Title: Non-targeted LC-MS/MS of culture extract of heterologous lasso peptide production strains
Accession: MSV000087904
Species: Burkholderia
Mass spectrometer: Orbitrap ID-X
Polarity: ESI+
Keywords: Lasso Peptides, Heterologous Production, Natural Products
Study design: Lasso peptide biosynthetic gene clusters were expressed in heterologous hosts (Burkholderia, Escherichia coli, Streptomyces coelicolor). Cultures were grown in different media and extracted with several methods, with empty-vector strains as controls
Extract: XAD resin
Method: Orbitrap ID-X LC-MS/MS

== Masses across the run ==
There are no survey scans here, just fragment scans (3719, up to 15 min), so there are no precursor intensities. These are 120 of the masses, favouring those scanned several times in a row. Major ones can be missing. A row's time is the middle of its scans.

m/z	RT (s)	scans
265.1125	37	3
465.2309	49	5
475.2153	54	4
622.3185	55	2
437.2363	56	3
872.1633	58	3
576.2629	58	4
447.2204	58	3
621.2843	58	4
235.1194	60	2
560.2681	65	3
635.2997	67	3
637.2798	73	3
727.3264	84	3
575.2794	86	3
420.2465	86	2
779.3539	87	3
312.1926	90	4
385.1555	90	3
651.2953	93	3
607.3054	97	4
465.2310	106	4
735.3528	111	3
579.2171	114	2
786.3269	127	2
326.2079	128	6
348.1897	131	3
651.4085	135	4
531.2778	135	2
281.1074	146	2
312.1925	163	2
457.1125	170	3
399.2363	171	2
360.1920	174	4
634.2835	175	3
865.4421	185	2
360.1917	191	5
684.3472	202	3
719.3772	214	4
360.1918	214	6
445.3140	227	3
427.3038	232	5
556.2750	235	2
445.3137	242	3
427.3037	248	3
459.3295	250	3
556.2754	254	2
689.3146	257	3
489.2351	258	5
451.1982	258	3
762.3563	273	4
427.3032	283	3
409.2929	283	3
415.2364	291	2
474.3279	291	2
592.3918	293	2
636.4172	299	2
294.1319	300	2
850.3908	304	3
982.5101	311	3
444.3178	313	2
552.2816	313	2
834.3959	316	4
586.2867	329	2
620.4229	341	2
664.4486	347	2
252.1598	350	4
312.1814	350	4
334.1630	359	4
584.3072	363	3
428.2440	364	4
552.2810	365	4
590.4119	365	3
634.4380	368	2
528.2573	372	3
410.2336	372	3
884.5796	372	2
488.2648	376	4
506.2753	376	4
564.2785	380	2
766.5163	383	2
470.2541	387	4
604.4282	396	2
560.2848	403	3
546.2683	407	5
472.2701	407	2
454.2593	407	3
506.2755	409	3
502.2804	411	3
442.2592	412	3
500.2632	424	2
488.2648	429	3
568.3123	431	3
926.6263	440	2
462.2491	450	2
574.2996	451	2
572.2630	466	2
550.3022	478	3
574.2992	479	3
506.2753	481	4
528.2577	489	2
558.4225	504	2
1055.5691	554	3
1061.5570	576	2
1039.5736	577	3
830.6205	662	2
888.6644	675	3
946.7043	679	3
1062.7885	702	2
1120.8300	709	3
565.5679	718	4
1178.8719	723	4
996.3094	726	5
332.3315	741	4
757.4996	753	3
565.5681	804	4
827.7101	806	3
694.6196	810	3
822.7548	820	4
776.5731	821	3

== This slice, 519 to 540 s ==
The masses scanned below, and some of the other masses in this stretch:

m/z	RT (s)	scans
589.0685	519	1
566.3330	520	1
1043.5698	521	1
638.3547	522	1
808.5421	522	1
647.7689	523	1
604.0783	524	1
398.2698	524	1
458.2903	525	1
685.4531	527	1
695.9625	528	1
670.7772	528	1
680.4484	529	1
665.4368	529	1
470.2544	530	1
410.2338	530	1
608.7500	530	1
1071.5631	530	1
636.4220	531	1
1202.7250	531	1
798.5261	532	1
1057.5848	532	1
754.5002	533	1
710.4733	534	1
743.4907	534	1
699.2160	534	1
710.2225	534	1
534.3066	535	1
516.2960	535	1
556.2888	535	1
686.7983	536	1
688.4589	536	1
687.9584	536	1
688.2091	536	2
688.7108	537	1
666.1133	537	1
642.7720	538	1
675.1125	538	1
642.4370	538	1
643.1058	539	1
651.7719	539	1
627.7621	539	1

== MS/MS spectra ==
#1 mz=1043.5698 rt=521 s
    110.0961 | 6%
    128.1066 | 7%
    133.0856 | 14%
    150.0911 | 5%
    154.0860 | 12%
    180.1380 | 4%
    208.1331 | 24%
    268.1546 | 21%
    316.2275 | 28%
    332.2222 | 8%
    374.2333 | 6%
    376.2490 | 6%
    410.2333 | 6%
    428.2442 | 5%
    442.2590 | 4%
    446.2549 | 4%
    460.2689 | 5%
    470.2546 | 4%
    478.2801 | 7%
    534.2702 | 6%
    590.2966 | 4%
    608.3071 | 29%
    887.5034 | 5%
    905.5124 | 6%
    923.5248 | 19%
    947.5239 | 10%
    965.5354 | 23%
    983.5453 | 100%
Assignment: Losses from the precursor: C2H4O2 to 983.5453. Small ions: 110.0961 C7H12N+. Formula: undetermined. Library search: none.

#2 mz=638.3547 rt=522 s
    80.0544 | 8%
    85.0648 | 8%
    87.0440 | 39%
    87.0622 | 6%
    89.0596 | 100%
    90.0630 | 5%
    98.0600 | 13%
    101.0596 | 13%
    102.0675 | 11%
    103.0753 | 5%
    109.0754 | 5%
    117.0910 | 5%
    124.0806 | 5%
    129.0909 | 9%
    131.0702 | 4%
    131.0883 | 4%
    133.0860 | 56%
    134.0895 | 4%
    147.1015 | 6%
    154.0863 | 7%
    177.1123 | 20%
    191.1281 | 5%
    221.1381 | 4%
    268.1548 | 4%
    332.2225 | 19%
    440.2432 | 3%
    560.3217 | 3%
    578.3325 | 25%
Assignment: Losses from the precursor: C2H4O2 to 578.3325. Ranked ion formulas (unconfirmed): C33H52NO11+ 0.58. Assuming C33H52NO11+: fragments: 578.3325 C31H48NO9+, 332.2225 C20H30NO3+, 268.1548 C14H22NO4+, 191.1281 C9H19O4+, 177.1123 C8H17O4+, 154.0863 C8H12NO2+, 147.1015 C7H15O3+, 129.0909 C7H13O2+, 117.0910 C6H13O2+, 103.0753 C5H11O2+, 101.0596 C5H9O2+, 89.0596 C4H9O2+, 87.0440 C4H7O2+, 85.0648 C5H9O+. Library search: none.

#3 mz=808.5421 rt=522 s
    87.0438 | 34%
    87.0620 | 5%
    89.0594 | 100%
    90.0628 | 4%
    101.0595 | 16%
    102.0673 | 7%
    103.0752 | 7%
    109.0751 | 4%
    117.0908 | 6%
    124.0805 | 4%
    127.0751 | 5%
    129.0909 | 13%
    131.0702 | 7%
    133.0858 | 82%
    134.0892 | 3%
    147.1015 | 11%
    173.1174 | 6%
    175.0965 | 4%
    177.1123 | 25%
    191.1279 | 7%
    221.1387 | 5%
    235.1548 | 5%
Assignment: Small ions: 173.1174 C9H17O3+, 147.1015 C7H15O3+, 131.0702 C6H11O3+, 129.0909 C7H13O2+, 117.0908 C6H13O2+, 103.0752 C5H11O2+, 89.0594 C4H9O2+, 87.0438 C4H7O2+. Often a marker: 89.0594 (polyethylene glycol unit); isomers are possible. Formula: undetermined. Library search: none.

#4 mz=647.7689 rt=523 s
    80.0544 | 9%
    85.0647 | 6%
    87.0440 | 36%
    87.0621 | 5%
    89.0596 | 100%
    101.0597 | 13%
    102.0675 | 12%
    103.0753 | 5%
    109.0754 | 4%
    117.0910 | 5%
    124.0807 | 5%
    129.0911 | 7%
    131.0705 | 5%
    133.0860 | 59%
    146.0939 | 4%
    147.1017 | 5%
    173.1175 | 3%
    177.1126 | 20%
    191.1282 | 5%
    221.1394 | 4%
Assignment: Small ions: 147.1017 C7H15O3+, 129.0911 C7H13O2+, 117.0910 C6H13O2+, 101.0597 C5H9O2+, 89.0596 C4H9O2+, 87.0440 C4H7O2+, 85.0647 C5H9O+. Often a marker: 89.0596 (polyethylene glycol unit); isomers are possible. Formula: undetermined. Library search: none.

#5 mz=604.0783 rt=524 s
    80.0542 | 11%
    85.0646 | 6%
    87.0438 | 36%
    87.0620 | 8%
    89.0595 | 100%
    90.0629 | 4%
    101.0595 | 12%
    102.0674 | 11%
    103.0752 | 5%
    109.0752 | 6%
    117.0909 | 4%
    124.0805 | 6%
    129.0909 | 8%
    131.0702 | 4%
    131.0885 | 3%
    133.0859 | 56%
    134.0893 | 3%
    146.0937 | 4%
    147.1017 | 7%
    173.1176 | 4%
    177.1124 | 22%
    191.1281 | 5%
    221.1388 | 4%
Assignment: Small ions: 147.1017 C7H15O3+, 129.0909 C7H13O2+, 103.0752 C5H11O2+, 101.0595 C5H9O2+, 89.0595 C4H9O2+, 87.0438 C4H7O2+. Often a marker: 89.0595 (polyethylene glycol unit); isomers are possible. Ranked ion formulas (unconfirmed): C22H22NO19+ 0.48. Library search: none.

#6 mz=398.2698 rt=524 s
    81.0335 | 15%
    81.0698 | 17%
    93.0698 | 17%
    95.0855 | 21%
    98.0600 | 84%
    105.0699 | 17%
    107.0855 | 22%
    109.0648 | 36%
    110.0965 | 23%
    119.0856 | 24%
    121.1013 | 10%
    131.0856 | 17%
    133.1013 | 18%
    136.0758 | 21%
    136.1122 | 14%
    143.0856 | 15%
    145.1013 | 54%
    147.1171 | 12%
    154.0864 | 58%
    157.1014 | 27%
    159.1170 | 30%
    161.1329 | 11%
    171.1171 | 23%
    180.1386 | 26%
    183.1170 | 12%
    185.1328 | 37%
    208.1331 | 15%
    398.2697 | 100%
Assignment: Ion formula probably C25H36NO3+.
Peak formulas, by exact mass: 81.0335 C5H5O+; 81.0698 C6H9+; 93.0698 C7H9+; 95.0855 C7H11+; 98.0600 C5H8NO+; 105.0699 C8H9+; 107.0855 C8H11+; 109.0648 C7H9O+; 110.0965 C7H12N+; 119.0856 C9H11+; 121.1013 C9H13+; 131.0856 C10H11+; 136.0758 C8H10NO+; 136.1122 C9H14N+; 143.0856 C11H11+; 145.1013 C11H13+; 147.1171 C11H15+; 154.0864 C8H12NO2+; 157.1014 C12H13+; 159.1170 C12H15+; 161.1329 C12H17+; 171.1171 C13H15+; 180.1386 C11H18NO+; 183.1170 C14H15+; 185.1328 C14H17+; 208.1331 C12H18NO2+ (C13H18O lost); 398.2697 precursor

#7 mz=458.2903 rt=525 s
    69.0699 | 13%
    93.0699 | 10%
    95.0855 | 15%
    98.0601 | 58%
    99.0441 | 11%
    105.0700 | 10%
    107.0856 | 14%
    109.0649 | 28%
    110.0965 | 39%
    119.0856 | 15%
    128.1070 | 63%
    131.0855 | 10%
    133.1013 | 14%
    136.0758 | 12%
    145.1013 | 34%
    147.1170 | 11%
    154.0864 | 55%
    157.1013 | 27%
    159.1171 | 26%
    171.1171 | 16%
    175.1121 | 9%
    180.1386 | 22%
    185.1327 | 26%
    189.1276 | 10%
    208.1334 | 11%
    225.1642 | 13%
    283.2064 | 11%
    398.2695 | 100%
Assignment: The ion is C27H40NO5+.
Peak formulas, by exact mass: 69.0699 C5H9+; 93.0699 C7H9+; 95.0855 C7H11+; 98.0601 C5H8NO+; 99.0441 C5H7O2+; 105.0700 C8H9+; 107.0856 C8H11+; 109.0649 C7H9O+; 110.0965 C7H12N+; 119.0856 C9H11+; 128.1070 C7H14NO+; 131.0855 C10H11+; 136.0758 C8H10NO+; 145.1013 C11H13+; 147.1170 C11H15+; 154.0864 C8H12NO2+; 157.1013 C12H13+; 159.1171 C12H15+; 171.1171 C13H15+; 175.1121 C12H15O+; 180.1386 C11H18NO+; 185.1327 C14H17+; 189.1276 C13H17O+; 208.1334 C12H18NO2+; 225.1642 C17H21+; 283.2064 C20H27O+ (C7H13NO4 lost); 398.2695 C25H36NO3+ (C2H4O2 lost)

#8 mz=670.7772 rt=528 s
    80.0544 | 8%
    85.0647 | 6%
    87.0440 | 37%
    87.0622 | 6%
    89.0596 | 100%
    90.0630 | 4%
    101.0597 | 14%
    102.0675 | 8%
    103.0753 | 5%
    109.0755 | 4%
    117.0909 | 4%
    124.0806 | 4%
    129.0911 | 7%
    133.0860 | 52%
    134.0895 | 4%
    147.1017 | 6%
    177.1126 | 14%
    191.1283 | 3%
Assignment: Small ions: 147.1017 C7H15O3+, 129.0911 C7H13O2+, 103.0753 C5H11O2+, 101.0597 C5H9O2+, 89.0596 C4H9O2+, 87.0440 C4H7O2+, 85.0647 C5H9O+. Often a marker: 89.0596 (polyethylene glycol unit); isomers are possible. Formula: undetermined. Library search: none.

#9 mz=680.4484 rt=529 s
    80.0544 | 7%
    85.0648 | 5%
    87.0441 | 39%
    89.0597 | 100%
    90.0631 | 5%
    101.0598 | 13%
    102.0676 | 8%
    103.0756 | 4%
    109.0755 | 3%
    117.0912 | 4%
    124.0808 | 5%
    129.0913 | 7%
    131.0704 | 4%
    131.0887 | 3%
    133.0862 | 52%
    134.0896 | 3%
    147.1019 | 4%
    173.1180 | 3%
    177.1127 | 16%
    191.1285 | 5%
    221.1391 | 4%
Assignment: Tentatively OCCOCCOCCOCCOCCOCCOCCCCOCCOCCOCCOCCOCCOCCOCCO or a related isomer (C30H62O15, [M+NH4]+). Class: Organooxygen compounds.
Peak formulas, by exact mass: 85.0648 C5H9O+; 87.0441 C4H7O2+; 89.0597 C4H9O2+; 101.0598 C5H9O2+; 117.0912 C6H13O2+; 129.0913 C7H13O2+; 131.0704 C6H11O3+; 147.1019 C7H15O3+; 177.1127 C8H17O4+; 191.1285 C9H19O4+

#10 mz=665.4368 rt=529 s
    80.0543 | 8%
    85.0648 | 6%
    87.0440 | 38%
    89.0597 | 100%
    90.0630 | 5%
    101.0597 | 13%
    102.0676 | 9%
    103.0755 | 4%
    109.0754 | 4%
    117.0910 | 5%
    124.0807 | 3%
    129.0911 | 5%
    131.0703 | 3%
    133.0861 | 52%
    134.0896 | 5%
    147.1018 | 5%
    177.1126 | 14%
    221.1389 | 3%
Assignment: Small ions: 147.1018 C7H15O3+, 129.0911 C7H13O2+, 117.0910 C6H13O2+, 101.0597 C5H9O2+, 89.0597 C4H9O2+, 87.0440 C4H7O2+, 85.0648 C5H9O+. Often a marker: 89.0597 (polyethylene glycol unit); isomers are possible. Ranked ion formulas (unconfirmed): C36H61N2O9+ 0.13. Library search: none.

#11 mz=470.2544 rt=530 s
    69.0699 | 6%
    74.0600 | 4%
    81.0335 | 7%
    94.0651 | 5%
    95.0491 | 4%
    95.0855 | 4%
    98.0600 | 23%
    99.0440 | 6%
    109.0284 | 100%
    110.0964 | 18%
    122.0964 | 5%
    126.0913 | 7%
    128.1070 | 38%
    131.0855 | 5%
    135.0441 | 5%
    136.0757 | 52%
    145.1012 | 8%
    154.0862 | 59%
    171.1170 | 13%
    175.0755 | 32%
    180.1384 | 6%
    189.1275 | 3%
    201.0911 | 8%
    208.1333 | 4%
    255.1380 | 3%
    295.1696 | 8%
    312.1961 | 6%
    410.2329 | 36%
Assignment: The ion is C27H36NO6+.
Peak formulas, by exact mass: 69.0699 C5H9+; 81.0335 C5H5O+; 94.0651 C6H8N+; 98.0600 C5H8NO+; 99.0440 C5H7O2+; 109.0284 C6H5O2+; 110.0964 C7H12N+; 122.0964 C8H12N+; 126.0913 C7H12NO+; 128.1070 C7H14NO+; 131.0855 C10H11+; 135.0441 C8H7O2+; 136.0757 C8H10NO+; 145.1012 C11H13+; 154.0862 C8H12NO2+; 171.1170 C13H15+; 175.0755 C11H11O2+; 180.1384 C11H18NO+; 201.0911 C13H13O2+; 208.1333 C12H18NO2+; 295.1696 C20H23O2+ (C7H13NO4 lost); 312.1961 C20H26NO2+ (C7H10O4 lost); 410.2329 C25H32NO4+ (C2H4O2 lost)

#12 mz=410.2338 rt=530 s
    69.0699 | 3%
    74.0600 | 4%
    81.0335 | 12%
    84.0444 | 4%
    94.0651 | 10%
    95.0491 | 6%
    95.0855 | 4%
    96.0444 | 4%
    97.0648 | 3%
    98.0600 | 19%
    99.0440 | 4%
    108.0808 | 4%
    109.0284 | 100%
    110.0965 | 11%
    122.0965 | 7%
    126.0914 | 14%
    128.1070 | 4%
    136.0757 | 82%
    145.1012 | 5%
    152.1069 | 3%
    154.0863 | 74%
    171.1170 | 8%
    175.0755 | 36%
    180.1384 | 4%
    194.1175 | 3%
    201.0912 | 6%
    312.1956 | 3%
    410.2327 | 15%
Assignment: Ranked ion formulas (unconfirmed): C25H32NO4+ 0.84. Assuming C25H32NO4+: assigned ions: 201.0912 C13H13O2+, 180.1384 C11H18NO+, 175.0755 C11H11O2+, 171.1170 C13H15+, 154.0863 C8H12NO2+, 145.1012 C11H13+, 136.0757 C8H10NO+, 128.1070 C7H14NO+, 126.0914 C7H12NO+, 122.0965 C8H12N+, 110.0965 C7H12N+, 109.0284 C6H5O2+, 99.0440 C5H7O2+, 98.0600 C5H8NO+, 96.0444 C5H6NO+, 95.0491 C6H7O+, 94.0651 C6H8N+, 81.0335 C5H5O+. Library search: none.

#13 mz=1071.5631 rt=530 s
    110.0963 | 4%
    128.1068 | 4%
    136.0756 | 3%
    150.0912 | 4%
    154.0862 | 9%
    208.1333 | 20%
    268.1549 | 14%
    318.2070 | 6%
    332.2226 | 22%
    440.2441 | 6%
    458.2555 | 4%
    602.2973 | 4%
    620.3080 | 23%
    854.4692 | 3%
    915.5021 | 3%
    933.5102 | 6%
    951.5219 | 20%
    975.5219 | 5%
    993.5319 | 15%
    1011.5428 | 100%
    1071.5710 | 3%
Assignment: Losses from the precursor: C2H4O2 to 1011.5428. Small ions: 154.0862 C8H12NO2+. Formula: undetermined. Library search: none.

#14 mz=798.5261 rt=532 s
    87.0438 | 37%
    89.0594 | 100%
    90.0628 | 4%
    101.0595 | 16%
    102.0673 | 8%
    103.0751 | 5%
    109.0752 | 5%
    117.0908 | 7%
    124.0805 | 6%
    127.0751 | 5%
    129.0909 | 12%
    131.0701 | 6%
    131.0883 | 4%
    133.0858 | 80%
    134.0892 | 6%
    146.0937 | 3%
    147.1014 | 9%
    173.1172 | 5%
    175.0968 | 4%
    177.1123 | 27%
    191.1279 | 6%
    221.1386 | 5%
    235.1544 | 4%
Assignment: Small ions: 147.1014 C7H15O3+, 131.0701 C6H11O3+, 129.0909 C7H13O2+, 89.0594 C4H9O2+, 87.0438 C4H7O2+. Often a marker: 89.0594 (polyethylene glycol unit); isomers are possible. Formula: undetermined. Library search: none.

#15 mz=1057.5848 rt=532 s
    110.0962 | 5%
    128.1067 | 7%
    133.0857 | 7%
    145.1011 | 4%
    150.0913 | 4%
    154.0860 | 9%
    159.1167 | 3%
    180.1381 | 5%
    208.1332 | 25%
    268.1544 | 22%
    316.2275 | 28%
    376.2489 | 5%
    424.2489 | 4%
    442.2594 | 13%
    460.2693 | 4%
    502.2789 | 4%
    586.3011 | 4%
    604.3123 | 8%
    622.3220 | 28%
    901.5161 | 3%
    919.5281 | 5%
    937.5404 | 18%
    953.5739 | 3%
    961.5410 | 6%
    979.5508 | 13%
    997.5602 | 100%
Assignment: Losses from the precursor: C2H4O2 to 997.5602. Small ions: 110.0962 C7H12N+. Formula: undetermined. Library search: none.

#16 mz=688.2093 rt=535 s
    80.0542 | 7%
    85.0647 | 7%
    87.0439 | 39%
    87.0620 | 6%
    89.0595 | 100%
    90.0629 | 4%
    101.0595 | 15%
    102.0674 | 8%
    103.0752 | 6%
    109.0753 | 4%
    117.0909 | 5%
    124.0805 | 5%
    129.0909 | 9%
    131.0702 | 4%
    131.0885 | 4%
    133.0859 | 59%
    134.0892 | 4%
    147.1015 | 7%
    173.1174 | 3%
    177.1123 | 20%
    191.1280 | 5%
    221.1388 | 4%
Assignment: Level 4: C29H34O18 | [M+NH4]+.
Peak formulas, by exact mass: 85.0647 C5H9O+; 87.0439 C4H7O2+; 89.0595 C4H9O2+; 101.0595 C5H9O2+; 103.0752 C5H11O2+; 117.0909 C6H13O2+; 129.0909 C7H13O2+; 131.0702 C6H11O3+; 147.1015 C7H15O3+; 177.1123 C8H17O4+; 191.1280 C9H19O4+

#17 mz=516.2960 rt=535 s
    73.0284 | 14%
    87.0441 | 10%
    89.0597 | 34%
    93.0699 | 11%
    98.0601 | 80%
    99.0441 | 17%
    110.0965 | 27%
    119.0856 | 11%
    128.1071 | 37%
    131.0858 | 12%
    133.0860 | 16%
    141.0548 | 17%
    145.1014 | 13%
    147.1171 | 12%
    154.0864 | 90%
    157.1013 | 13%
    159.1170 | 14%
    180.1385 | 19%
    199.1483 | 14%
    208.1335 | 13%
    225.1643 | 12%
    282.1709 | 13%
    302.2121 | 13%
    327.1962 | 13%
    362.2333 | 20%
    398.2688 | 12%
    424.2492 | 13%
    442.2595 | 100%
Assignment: The ion is C29H42NO7+.
Peak formulas, by exact mass: 73.0284 C3H5O2+; 87.0441 C4H7O2+; 93.0699 C7H9+; 98.0601 C5H8NO+; 99.0441 C5H7O2+; 110.0965 C7H12N+; 119.0856 C9H11+; 128.1071 C7H14NO+; 131.0858 C10H11+; 141.0548 C7H9O3+; 145.1014 C11H13+; 147.1171 C11H15+; 154.0864 C8H12NO2+; 157.1013 C12H13+; 159.1170 C12H15+; 180.1385 C11H18NO+; 199.1483 C15H19+; 208.1335 C12H18NO2+; 225.1643 C17H21+; 282.1709 C15H24NO4+; 302.2121 C19H28NO2+; 327.1962 C21H27O3+ (C8H15NO4 lost); 362.2333 C21H32NO4+ (C8H10O3 lost); 398.2688 C25H36NO3+ (C4H6O4 lost); 424.2492 C26H34NO4+ (C3H8O3 lost); 442.2595 C26H36NO5+ (C3H6O2 lost)

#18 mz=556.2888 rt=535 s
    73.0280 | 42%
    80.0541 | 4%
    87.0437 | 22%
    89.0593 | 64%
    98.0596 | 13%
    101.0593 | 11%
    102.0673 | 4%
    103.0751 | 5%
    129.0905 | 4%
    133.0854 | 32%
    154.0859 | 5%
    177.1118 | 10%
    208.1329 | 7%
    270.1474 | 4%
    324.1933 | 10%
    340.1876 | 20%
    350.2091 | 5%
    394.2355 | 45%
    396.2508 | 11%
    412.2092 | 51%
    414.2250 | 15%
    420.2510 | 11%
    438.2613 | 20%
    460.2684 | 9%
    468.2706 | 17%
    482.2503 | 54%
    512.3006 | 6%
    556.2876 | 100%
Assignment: C29H43NNaO8+; most likely C29H43NO8 as [M+Na]+. No structure assigned.
Peak formulas, by exact mass: 73.0280 C3H5O2+; 87.0437 C4H7O2+; 98.0596 C5H8NO+; 101.0593 C5H9O2+; 103.0751 C5H11O2+; 129.0905 C7H13O2+; 154.0859 C8H12NO2+; 208.1329 C12H18NO2+; 270.1474 C15H21NNaO2+; 324.1933 C19H27NNaO2+; 340.1876 C19H27NNaO3+; 350.2091 C21H29NNaO2+; 394.2355 C23H33NNaO3+ (C6H10O5 lost); 396.2508 C23H35NNaO3+ (C6H8O5 lost); 412.2092 C22H31NNaO5+ (C7H12O3 lost); 414.2250 C22H33NNaO5+ (C7H10O3 lost); 420.2510 C25H35NNaO3+ (C4H8O5 lost); 438.2613 C25H37NNaO4+ (C4H6O4 lost); 468.2706 C26H39NNaO5+ (C3H4O3 lost); 482.2503 C26H37NNaO6+ (C3H6O2 lost); 512.3006 C28H43NNaO6+ (CO2 lost); 556.2876 precursor

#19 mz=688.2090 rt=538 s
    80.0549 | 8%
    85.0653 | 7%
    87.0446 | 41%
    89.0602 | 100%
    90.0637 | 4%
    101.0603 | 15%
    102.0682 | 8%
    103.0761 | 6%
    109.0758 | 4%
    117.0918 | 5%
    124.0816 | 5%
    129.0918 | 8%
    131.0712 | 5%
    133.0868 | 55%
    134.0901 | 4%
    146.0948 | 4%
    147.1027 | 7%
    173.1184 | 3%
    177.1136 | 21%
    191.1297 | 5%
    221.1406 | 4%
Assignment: Small ions: 129.0918 C7H13O2+, 103.0761 C5H11O2+, 101.0603 C5H9O2+, 89.0602 C4H9O2+, 87.0446 C4H7O2+, 85.0653 C5H9O+. Often a marker: 89.0602 (polyethylene glycol unit); isomers are possible. Formula: undetermined. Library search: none.

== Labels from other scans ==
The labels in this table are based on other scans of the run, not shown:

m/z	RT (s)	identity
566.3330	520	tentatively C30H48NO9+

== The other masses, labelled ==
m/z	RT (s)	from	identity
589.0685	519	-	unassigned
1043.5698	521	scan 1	unassigned
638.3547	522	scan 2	unassigned
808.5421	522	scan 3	unassigned
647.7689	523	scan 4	unassigned
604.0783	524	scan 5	unassigned
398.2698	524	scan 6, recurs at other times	tentatively C25H36NO3+ (perhaps background, or a peak's tail)
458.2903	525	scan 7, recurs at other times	C27H40NO5+ (perhaps background, or a peak's tail)
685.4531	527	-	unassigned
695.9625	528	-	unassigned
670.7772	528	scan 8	unassigned
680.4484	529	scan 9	tentatively OCCOCCOCCOCCOCCOCCOCCCCOCCOCCOCCOCCOCCOCCOCCO or an isomer, C30H62O15 [M+NH4]+, usually a lab contaminant
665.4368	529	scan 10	unassigned
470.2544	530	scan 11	C27H36NO6+
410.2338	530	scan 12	unassigned
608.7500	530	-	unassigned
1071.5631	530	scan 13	unassigned
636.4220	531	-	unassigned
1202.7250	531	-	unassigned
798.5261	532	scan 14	unassigned
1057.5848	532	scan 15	unassigned
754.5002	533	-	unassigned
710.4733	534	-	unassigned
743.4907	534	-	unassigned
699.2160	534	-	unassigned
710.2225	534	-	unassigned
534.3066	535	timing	probably [M+H]+ of the molecule that gives 556.2888 (C29H43NO8)
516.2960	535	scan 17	C29H42NO7+
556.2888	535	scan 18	probably C29H43NO8 [M+Na]+
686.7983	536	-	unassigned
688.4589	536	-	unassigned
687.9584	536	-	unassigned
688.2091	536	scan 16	probably C29H34O18 [M+NH4]+
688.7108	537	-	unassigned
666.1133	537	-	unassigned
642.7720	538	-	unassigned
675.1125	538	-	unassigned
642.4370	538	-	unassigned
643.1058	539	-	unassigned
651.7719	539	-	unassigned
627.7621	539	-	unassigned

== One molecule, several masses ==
- At 535 s, 2 masses probably come from one molecule, C29H43NO8: 556.2888 [M+Na]+ and 534.3066 [M+H]+.